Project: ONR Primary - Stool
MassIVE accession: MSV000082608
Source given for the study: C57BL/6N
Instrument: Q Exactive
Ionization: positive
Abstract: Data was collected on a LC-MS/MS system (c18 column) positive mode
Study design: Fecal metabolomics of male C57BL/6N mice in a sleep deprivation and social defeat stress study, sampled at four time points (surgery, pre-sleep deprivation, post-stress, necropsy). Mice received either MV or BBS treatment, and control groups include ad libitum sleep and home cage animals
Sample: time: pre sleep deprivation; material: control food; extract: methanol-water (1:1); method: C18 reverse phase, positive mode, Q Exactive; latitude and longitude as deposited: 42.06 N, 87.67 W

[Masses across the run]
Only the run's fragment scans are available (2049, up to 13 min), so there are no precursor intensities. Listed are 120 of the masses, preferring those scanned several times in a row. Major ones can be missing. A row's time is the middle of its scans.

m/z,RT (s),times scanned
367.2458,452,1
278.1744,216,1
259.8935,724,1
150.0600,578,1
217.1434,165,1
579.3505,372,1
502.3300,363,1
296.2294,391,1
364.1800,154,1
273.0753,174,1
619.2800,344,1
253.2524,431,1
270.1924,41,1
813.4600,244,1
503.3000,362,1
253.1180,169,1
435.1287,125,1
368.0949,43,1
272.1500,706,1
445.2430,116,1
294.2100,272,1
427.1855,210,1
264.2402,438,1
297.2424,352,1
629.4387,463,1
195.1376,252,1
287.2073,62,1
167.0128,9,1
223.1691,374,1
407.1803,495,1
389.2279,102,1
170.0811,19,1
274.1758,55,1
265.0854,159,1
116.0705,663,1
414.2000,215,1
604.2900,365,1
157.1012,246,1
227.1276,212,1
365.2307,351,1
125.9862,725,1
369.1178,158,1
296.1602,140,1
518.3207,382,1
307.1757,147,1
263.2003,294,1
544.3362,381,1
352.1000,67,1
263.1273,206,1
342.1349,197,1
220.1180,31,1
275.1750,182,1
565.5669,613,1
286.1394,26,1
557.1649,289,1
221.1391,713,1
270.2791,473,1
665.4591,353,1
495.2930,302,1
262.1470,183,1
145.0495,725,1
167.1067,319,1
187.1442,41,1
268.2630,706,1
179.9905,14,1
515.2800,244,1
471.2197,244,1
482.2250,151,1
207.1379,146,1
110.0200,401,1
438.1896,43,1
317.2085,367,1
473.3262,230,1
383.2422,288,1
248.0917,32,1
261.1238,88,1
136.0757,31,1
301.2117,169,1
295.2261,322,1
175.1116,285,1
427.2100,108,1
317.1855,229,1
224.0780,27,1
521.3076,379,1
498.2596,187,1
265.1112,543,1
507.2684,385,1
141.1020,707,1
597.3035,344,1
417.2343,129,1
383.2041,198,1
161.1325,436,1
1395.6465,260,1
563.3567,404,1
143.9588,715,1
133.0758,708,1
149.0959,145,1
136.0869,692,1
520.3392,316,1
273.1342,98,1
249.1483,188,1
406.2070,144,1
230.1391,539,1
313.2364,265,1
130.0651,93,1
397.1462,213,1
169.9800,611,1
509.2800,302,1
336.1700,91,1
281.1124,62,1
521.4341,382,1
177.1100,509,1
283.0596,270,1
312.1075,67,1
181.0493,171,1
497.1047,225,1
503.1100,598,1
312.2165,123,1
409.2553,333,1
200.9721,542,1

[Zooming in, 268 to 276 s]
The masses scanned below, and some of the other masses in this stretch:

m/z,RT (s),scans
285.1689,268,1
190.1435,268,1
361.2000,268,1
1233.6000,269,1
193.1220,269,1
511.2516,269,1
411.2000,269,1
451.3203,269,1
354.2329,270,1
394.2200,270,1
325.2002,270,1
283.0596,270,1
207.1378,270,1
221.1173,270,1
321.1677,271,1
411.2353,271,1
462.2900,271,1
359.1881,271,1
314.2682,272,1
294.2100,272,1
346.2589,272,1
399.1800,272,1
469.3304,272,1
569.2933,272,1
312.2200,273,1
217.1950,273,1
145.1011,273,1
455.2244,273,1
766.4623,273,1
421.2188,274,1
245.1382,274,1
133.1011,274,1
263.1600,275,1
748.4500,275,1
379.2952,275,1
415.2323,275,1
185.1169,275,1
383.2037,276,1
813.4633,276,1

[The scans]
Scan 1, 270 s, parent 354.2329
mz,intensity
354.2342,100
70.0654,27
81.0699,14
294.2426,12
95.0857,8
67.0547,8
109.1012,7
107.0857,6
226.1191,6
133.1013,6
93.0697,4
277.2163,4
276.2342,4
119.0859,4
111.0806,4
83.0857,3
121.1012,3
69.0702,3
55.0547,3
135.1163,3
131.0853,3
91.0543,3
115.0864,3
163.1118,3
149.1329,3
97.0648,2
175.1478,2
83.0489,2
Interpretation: Small ions: 149.1329 C11H17+, 135.1163 C10H15+, 133.1013 C10H13+, 131.0853 C10H11+, 121.1012 C9H13+, 119.0859 C9H11+, 115.0864 C5H11N2O+, 111.0806 C7H11O+, 109.1012 C8H13+, 107.0857 C8H11+, 97.0648 C6H9O+, 95.0857 C7H11+, 93.0697 C7H9+, 91.0543 C7H7+, 83.0857 C6H11+, 83.0489 C5H7O+, 81.0699 C6H9+, 70.0654 C4H8N+, 69.0702 C5H9+, 67.0547 C5H7+, 55.0547 C4H7+. Commonly read as 70.0654 (proline immonium), though other structures fit. No formula scored well. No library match.

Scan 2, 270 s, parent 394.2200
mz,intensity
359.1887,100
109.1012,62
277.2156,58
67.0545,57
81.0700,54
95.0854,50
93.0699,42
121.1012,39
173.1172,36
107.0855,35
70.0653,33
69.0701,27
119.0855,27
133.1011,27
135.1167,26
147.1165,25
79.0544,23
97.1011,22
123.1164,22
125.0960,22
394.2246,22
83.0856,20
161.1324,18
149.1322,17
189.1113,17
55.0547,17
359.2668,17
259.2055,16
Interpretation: Small ions: 173.1172 C9H17O3+, 161.1324 C12H17+, 149.1322 C11H17+, 147.1165 C11H15+, 135.1167 C10H15+, 133.1011 C10H13+, 125.0960 C8H13O+, 123.1164 C9H15+, 121.1012 C9H13+, 119.0855 C9H11+, 109.1012 C8H13+, 107.0855 C8H11+, 97.1011 C7H13+, 95.0854 C7H11+, 93.0699 C7H9+, 83.0856 C6H11+, 81.0700 C6H9+, 79.0544 C6H7+, 70.0653 C4H8N+, 69.0701 C5H9+, 67.0545 C5H7+, 55.0547 C4H7+. Commonly read as 70.0653 (proline immonium), though other structures fit. No formula scored well. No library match.

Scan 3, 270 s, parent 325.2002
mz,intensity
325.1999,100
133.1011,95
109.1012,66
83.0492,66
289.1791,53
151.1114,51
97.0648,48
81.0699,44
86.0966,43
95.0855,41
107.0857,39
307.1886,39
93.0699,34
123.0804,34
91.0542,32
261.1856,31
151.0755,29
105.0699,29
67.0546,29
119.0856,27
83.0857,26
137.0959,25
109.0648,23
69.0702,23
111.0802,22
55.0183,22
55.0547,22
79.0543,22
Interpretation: Precursor loses 2 H2O to 289.1791. Small ions: 137.0959 C9H13O+, 133.1011 C10H13+, 123.0804 C8H11O+, 119.0856 C9H11+, 111.0802 C7H11O+, 109.1012 C8H13+, 109.0648 C7H9O+, 107.0857 C8H11+, 105.0699 C8H9+, 97.0648 C6H9O+, 95.0855 C7H11+, 93.0699 C7H9+, 91.0542 C7H7+, 86.0966 C5H12N+, 83.0857 C6H11+, 83.0492 C5H7O+, 81.0699 C6H9+, 79.0543 C6H7+, 69.0702 C5H9+, 67.0546 C5H7+, 55.0547 C4H7+, 55.0183 C3H3O+. Commonly read as 91.0542 (benzyl or tropylium), 86.0966 (leucine or isoleucine immonium), though other structures fit. No formula scored well. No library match.

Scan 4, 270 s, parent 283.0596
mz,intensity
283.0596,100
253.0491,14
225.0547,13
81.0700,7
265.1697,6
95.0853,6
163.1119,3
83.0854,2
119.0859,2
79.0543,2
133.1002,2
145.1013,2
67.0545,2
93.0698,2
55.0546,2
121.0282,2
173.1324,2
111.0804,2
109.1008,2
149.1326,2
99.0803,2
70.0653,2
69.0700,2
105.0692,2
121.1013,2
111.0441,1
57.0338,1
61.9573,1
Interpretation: Precursor loses CH2O to 253.0491. Small ions: 111.0804 C7H11O+, 111.0441 C6H7O2+, 99.0803 C6H11O+, 93.0698 C7H9+, 83.0854 C6H11+, 81.0700 C6H9+, 79.0543 C6H7+, 70.0653 C4H8N+, 69.0700 C5H9+, 67.0545 C5H7+, 57.0338 C3H5O+, 55.0546 C4H7+. No formula scored well. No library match.

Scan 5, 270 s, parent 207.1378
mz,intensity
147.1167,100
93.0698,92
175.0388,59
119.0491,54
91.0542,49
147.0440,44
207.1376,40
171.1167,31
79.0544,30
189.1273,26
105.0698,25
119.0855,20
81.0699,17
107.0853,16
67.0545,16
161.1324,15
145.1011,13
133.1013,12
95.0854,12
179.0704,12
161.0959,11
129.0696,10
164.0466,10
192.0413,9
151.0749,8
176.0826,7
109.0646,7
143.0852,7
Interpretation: Ion formula C13H19O2+; adduct and structure open. Estimated probability 1.00.
Assigned peaks: m/z 67.0545 C5H7+ loss of C8H12O2 | m/z 79.0544 C6H7+ loss of C7H12O2 | m/z 81.0699 C6H9+ loss of C7H10O2 | m/z 91.0542 C7H7+ loss of C6H12O2 | m/z 93.0698 C7H9+ loss of C6H10O2 | m/z 95.0854 C7H11+ loss of C6H8O2 | m/z 105.0698 C8H9+ loss of C5H10O2 | m/z 107.0853 C8H11+ loss of C5H8O2 | m/z 109.0646 C7H9O+ loss of C6H10O | m/z 119.0491 C8H7O+ loss of C5H12O | m/z 119.0855 C9H11+ loss of C4H8O2 | m/z 129.0696 C10H9+ | m/z 133.1013 C10H13+ loss of C3H6O2 | m/z 143.0852 C11H11+ | m/z 145.1011 C11H13+ loss of C2H6O2 | m/z 147.1167 C11H15+ loss of C2H4O2 | m/z 151.0749 C9H11O2+ loss of C4H8 | m/z 161.0959 C11H13O+ loss of C2H6O | m/z 161.1324 C12H17+ loss of CH2O2 | m/z 171.1167 C13H15+ loss of 2 H2O | m/z 189.1273 C13H17O+ loss of H2O | m/z 207.1376 C13H19O2+ (precursor)

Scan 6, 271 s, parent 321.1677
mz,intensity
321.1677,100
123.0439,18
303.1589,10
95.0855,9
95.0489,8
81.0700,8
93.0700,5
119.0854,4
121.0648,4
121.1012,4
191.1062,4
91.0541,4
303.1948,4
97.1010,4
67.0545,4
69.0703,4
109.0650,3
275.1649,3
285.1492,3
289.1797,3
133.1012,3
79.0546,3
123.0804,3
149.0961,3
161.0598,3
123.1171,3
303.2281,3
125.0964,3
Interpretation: Ion formula probably C16H26NaO5+. Another ion of the same compound would help confirm this. Estimated probability 0.76.
Assigned peaks: m/z 67.0545 C5H7+ | m/z 69.0703 C5H9+ | m/z 79.0546 C6H7+ | m/z 81.0700 C6H9+ | m/z 91.0541 C7H7+ | m/z 93.0700 C7H9+ | m/z 95.0489 C6H7O+ | m/z 95.0855 C7H11+ | m/z 97.1010 C7H13+ | m/z 109.0650 C7H9O+ | m/z 119.0854 C9H11+ | m/z 121.0648 C8H9O+ | m/z 121.1012 C9H13+ | m/z 123.0439 C7H7O2+ loss of C9H19NaO3 | m/z 123.0804 C8H11O+ loss of C8H15NaO4 | m/z 123.1171 C9H15+ loss of C7H11NaO5 | m/z 125.0964 C8H13O+ loss of C8H13NaO4 | m/z 133.1012 C10H13+ loss of C6H13NaO5 | m/z 149.0961 C10H13O+ loss of C6H13NaO4 | m/z 161.0598 C10H9O2+ | m/z 191.1062 C12H15O2+ | m/z 321.1677 C16H26NaO5+ (precursor)

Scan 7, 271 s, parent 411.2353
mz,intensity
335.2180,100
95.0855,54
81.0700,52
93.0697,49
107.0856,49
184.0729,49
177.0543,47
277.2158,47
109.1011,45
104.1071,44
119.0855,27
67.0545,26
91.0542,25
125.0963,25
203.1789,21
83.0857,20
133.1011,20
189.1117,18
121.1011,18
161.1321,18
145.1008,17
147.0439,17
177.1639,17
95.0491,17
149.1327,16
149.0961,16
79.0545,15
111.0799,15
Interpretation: Small ions: 161.1321 C12H17+, 149.1327 C11H17+, 149.0961 C10H13O+, 145.1008 C11H13+, 133.1011 C10H13+, 125.0963 C8H13O+, 121.1011 C9H13+, 119.0855 C9H11+, 109.1011 C8H13+, 107.0856 C8H11+, 104.1071 C5H14NO+, 95.0855 C7H11+, 95.0491 C6H7O+, 93.0697 C7H9+, 91.0542 C7H7+, 83.0857 C6H11+, 81.0700 C6H9+, 79.0545 C6H7+, 67.0545 C5H7+. Commonly read as 104.1071 (choline), 91.0542 (benzyl or tropylium), though other structures fit. No formula scored well. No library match.

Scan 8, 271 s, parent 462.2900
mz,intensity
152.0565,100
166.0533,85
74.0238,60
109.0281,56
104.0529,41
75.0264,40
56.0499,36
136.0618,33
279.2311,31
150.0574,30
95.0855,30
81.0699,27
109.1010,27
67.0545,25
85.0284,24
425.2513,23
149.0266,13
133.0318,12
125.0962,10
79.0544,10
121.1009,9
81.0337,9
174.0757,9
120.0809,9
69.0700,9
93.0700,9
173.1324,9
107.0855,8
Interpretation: Small ions: 173.1324 C13H17+, 136.0618 C5H6N5+, 125.0962 C8H13O+, 121.1009 C9H13+, 120.0809 C8H10N+, 109.1010 C8H13+, 109.0281 C6H5O2+, 107.0855 C8H11+, 95.0855 C7H11+, 93.0700 C7H9+, 85.0284 C4H5O2+, 81.0699 C6H9+, 81.0337 C5H5O+, 79.0544 C6H7+, 74.0238 C2H4NO2+, 69.0700 C5H9+, 67.0545 C5H7+, 56.0499 C3H6N+. Commonly read as 136.0618 (protonated adenine), though other structures fit. No formula scored well. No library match.

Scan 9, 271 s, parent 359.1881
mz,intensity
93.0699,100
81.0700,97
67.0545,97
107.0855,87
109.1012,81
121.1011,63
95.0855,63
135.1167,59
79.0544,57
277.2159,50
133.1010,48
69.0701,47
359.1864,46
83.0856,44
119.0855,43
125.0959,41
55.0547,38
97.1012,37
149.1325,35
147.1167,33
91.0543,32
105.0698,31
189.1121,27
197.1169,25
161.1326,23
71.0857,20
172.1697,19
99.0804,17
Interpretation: Small ions: 161.1326 C12H17+, 149.1325 C11H17+, 147.1167 C11H15+, 135.1167 C10H15+, 133.1010 C10H13+, 125.0959 C8H13O+, 121.1011 C9H13+, 119.0855 C9H11+, 109.1012 C8H13+, 107.0855 C8H11+, 105.0698 C8H9+, 99.0804 C6H11O+, 97.1012 C7H13+, 95.0855 C7H11+, 93.0699 C7H9+, 91.0543 C7H7+, 83.0856 C6H11+, 81.0700 C6H9+, 79.0544 C6H7+, 71.0857 C5H11+, 69.0701 C5H9+, 67.0545 C5H7+, 55.0547 C4H7+. Commonly read as 91.0543 (benzyl or tropylium), though other structures fit. Tentative formulas, best first: C18H31O5S+ 0.40; C21H28ClN2O+ 0.15. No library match.

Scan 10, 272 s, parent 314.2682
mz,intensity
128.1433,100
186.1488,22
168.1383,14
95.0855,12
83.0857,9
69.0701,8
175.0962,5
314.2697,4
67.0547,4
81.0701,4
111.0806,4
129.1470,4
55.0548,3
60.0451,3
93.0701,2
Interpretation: Ion formula C18H36NO3+; adduct and structure open. Estimated probability 0.99.
Assigned peaks: m/z 69.0701 C5H9+ | m/z 83.0857 C6H11+ | m/z 95.0855 C7H11+ | m/z 128.1433 C8H18N+ loss of C10H18O3 | m/z 168.1383 C10H18NO+ loss of C8H18O2 | m/z 186.1488 C10H20NO2+ loss of C8H16O | m/z 314.2697 C18H36NO3+ (precursor)

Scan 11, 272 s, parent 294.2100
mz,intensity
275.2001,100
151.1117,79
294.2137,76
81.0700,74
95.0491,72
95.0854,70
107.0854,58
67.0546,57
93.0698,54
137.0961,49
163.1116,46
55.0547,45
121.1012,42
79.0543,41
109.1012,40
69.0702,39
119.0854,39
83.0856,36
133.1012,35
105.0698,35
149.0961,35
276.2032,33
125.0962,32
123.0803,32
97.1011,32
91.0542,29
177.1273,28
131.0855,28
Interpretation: Small ions: 93.0698 C7H9+, 91.0542 C7H7+, 83.0856 C6H11+, 81.0700 C6H9+, 79.0543 C6H7+, 69.0702 C5H9+, 67.0546 C5H7+, 55.0547 C4H7+. Commonly read as 91.0542 (benzyl or tropylium), though other structures fit. No formula scored well. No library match.

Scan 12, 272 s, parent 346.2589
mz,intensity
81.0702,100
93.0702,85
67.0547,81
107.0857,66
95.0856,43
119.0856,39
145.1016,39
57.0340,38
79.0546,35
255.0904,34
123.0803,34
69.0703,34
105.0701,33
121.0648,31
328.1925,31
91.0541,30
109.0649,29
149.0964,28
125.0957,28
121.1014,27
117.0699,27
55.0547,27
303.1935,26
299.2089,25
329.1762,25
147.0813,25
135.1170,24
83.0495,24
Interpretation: Ion formula probably C18H36NO5+. Estimated probability 0.55.
Assigned peaks: m/z 55.0547 C4H7+ | m/z 57.0340 C3H5O+ | m/z 67.0547 C5H7+ | m/z 69.0703 C5H9+ | m/z 79.0546 C6H7+ | m/z 81.0702 C6H9+ | m/z 83.0495 C5H7O+ | m/z 91.0541 C7H7+ | m/z 93.0702 C7H9+ | m/z 95.0856 C7H11+ | m/z 105.0701 C8H9+ | m/z 107.0857 C8H11+ | m/z 109.0649 C7H9O+ | m/z 117.0699 C9H9+ | m/z 119.0856 C9H11+ | m/z 121.0648 C8H9O+ | m/z 121.1014 C9H13+ | m/z 123.0803 C8H11O+ | m/z 125.0957 C8H13O+ | m/z 135.1170 C10H15+ | m/z 145.1016 C11H13+ | m/z 147.0813 C10H11O+ | m/z 149.0964 C10H13O+

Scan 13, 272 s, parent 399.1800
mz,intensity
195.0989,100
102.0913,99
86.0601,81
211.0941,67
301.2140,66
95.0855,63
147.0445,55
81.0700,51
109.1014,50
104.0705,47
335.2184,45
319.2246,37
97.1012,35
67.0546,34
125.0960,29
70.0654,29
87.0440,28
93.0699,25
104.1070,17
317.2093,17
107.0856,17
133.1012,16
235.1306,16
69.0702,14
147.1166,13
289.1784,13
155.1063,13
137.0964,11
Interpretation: Precursor loses SO3 to 319.2246. Small ions: 147.1166 C11H15+, 137.0964 C9H13O+, 133.1012 C10H13+, 125.0960 C8H13O+, 109.1014 C8H13+, 107.0856 C8H11+, 104.1070 C5H14NO+, 104.0705 C4H10NO2+, 102.0913 C5H12NO+, 97.1012 C7H13+, 95.0855 C7H11+, 93.0699 C7H9+, 87.0440 C4H7O2+, 86.0601 C4H8NO+, 81.0700 C6H9+, 70.0654 C4H8N+, 69.0702 C5H9+, 67.0546 C5H7+. Commonly read as 104.1070 (choline), 70.0654 (proline immonium), though other structures fit. No formula scored well. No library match.

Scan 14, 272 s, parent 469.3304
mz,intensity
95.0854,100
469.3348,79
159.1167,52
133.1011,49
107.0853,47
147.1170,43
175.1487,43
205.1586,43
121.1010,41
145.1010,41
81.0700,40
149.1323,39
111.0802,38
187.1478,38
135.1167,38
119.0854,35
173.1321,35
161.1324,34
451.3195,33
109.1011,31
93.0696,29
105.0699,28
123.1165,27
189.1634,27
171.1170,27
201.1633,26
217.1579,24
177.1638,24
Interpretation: Precursor loses H2O to 451.3195. Small ions: 173.1321 C13H17+, 171.1170 C13H15+, 161.1324 C12H17+, 159.1167 C12H15+, 149.1323 C11H17+, 147.1170 C11H15+, 145.1010 C11H13+, 135.1167 C10H15+, 133.1011 C10H13+, 123.1165 C9H15+, 121.1010 C9H13+, 119.0854 C9H11+, 111.0802 C7H11O+, 109.1011 C8H13+, 107.0853 C8H11+, 105.0699 C8H9+, 95.0854 C7H11+, 93.0696 C7H9+, 81.0700 C6H9+. No formula scored well. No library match.

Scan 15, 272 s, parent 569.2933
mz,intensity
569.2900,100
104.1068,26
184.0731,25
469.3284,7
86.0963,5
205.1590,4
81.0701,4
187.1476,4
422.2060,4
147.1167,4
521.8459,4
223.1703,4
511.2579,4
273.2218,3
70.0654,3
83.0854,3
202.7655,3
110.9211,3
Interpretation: Small ions: 147.1167 C11H15+, 104.1068 C5H14NO+, 86.0963 C5H12N+, 83.0854 C6H11+, 81.0701 C6H9+, 70.0654 C4H8N+. Commonly read as 104.1068 (choline), though other structures fit. No formula scored well. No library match.

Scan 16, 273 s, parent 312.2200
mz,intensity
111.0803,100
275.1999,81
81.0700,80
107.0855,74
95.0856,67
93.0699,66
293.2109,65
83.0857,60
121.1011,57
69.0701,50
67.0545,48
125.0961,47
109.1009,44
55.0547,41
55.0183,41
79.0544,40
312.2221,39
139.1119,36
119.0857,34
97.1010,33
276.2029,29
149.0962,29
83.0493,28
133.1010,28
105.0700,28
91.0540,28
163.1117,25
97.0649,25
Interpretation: Small ions: 133.1010 C10H13+, 121.1011 C9H13+, 119.0857 C9H11+, 111.0803 C7H11O+, 109.1009 C8H13+, 107.0855 C8H11+, 105.0700 C8H9+, 97.1010 C7H13+, 97.0649 C6H9O+, 95.0856 C7H11+, 93.0699 C7H9+, 91.0540 C7H7+, 83.0857 C6H11+, 83.0493 C5H7O+, 81.0700 C6H9+, 79.0544 C6H7+, 69.0701 C5H9+, 67.0545 C5H7+, 55.0547 C4H7+, 55.0183 C3H3O+. Commonly read as 91.0540 (benzyl or tropylium), though other structures fit. No formula scored well. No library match.

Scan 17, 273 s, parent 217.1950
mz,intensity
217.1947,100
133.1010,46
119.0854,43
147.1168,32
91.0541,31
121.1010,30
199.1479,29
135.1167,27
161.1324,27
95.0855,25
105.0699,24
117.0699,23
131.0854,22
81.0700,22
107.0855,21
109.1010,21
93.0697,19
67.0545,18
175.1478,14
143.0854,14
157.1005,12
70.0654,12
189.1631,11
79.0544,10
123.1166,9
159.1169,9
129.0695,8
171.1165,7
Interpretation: Precursor loses C2H4 to 189.1631, C3H6 to 175.1478, C4H8 to 161.1324. Small ions: 161.1324 C12H17+, 159.1169 C12H15+, 147.1168 C11H15+, 135.1167 C10H15+, 133.1010 C10H13+, 131.0854 C10H11+, 123.1166 C9H15+, 121.1010 C9H13+, 119.0854 C9H11+, 117.0699 C9H9+, 109.1010 C8H13+, 107.0855 C8H11+, 105.0699 C8H9+, 95.0855 C7H11+, 93.0697 C7H9+, 91.0541 C7H7+, 81.0700 C6H9+, 79.0544 C6H7+, 67.0545 C5H7+. Commonly read as 91.0541 (benzyl or tropylium), though other structures fit. No formula scored well. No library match.

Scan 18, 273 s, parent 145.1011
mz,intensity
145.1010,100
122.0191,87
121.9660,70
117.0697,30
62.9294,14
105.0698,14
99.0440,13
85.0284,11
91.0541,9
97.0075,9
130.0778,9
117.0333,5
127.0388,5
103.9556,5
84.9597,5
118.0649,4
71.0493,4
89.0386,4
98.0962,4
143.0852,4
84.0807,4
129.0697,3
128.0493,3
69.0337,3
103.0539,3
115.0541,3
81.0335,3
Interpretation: Ion formula C11H13+; adduct and structure open. This scan alone may not settle the call. Much of the strong signal is not assigned to this ion.

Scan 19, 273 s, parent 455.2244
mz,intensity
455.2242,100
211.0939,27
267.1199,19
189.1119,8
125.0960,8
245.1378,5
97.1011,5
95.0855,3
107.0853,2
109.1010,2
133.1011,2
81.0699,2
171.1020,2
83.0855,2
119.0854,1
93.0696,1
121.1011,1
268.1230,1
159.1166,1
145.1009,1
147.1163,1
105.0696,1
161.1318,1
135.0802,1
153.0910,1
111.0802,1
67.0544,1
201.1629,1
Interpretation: Ion formula probably C21H36NaO9+.
Assigned peaks: m/z 81.0699 C6H9+ | m/z 83.0855 C6H11+ | m/z 93.0696 C7H9+ | m/z 95.0855 C7H11+ | m/z 97.1011 C7H13+ | m/z 107.0853 C8H11+ | m/z 109.1010 C8H13+ | m/z 119.0854 C9H11+ | m/z 121.1011 C9H13+ | m/z 125.0960 C8H13O+ | m/z 133.1011 C10H13+ | m/z 171.1020 C9H15O3+ | m/z 189.1119 C9H17O4+ | m/z 211.0939 C9H16NaO4+ | m/z 245.1378 C12H21O5+ | m/z 267.1199 C12H20NaO5+ loss of C9H16O4 | m/z 455.2242 C21H36NaO9+ (precursor)

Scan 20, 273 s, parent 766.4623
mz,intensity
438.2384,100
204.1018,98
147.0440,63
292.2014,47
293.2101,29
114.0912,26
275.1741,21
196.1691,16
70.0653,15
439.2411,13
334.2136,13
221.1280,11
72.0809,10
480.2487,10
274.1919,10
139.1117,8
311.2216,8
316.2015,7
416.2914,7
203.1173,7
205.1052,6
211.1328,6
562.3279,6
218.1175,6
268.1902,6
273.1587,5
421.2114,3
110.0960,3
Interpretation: Small ions: 139.1117 C9H15O+, 114.0912 C6H12NO+, 72.0809 C4H10N+, 70.0653 C4H8N+. No formula scored well. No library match.

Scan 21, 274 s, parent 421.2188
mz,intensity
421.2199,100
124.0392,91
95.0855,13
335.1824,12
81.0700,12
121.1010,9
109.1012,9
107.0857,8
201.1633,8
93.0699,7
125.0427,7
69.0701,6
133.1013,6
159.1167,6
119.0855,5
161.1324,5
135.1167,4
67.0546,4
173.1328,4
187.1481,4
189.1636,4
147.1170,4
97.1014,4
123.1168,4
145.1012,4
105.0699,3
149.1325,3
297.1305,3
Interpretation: Ion formula probably C21H34NaO7+. This scan alone may not settle the call.

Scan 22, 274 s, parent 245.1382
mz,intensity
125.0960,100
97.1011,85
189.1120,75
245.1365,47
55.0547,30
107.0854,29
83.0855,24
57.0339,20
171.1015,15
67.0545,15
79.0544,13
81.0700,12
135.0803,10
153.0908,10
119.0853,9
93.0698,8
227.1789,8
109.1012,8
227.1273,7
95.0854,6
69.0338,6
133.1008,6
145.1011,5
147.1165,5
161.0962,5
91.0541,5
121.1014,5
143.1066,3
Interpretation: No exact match. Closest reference: Diethyl 2-methyl-3-oxosuccinate, CCOC(=O)C(=O)C(C)C(=O)OCC ([M+H]+ 203.0914), shifted by +42.0470 (+C3H6). That gives C12H20O5 ([M+H]+). Treat the relationship as a lead only.
Assigned peaks: m/z 55.0547 C4H7+ loss of C8H14O5 | m/z 57.0339 C3H5O+ loss of C9H16O4 | m/z 67.0545 C5H7+ loss of C7H14O5 | m/z 69.0338 C4H5O+ loss of C8H16O4 | m/z 79.0544 C6H7+ loss of C6H14O5 | m/z 81.0700 C6H9+ loss of C6H12O5 | m/z 83.0855 C6H11+ loss of C6H10O5 | m/z 93.0698 C7H9+ loss of C5H12O5 | m/z 97.1011 C7H13+ loss of C5H8O5 | m/z 107.0854 C8H11+ loss of C4H10O5 | m/z 109.1012 C8H13+ loss of C4H8O5 | m/z 121.1014 C9H13+ loss of C3H8O5 | m/z 125.0960 C8H13O+ loss of C4H8O4 | m/z 135.0803 C9H11O+ | m/z 153.0908 C9H13O2+ loss of C3H8O3 | m/z 161.0962 C11H13O+ | m/z 171.1015 C9H15O3+ loss of C3H6O2 | m/z 189.1120 C9H17O4+ loss of C3H4O | m/z 245.1365 C12H21O5+ (precursor)

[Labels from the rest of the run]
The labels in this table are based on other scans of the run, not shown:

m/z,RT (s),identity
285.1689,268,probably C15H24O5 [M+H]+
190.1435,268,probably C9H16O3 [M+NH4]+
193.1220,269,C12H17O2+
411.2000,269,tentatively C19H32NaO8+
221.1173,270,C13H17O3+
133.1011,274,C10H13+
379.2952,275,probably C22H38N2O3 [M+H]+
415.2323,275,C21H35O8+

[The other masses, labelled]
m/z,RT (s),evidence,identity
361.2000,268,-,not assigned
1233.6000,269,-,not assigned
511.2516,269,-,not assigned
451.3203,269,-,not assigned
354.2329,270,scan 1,not assigned
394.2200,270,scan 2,not assigned
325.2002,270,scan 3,not assigned
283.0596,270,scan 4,not assigned
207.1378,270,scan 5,C13H19O2+
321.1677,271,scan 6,tentatively C16H26NaO5+
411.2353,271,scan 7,not assigned
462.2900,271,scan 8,not assigned
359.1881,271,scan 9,not assigned
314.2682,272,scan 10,C18H36NO3+
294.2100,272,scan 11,not assigned
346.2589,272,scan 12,tentatively C18H36NO5+
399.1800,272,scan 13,not assigned
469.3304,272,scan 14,not assigned
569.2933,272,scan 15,not assigned
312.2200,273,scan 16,not assigned
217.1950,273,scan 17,not assigned
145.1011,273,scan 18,probably C11H13+ (the spectrum may be mixed)
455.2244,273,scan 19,tentatively C21H36NaO9+
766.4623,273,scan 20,not assigned
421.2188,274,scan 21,tentatively C21H34NaO7+
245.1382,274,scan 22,probably C12H20O5 [M+H]+
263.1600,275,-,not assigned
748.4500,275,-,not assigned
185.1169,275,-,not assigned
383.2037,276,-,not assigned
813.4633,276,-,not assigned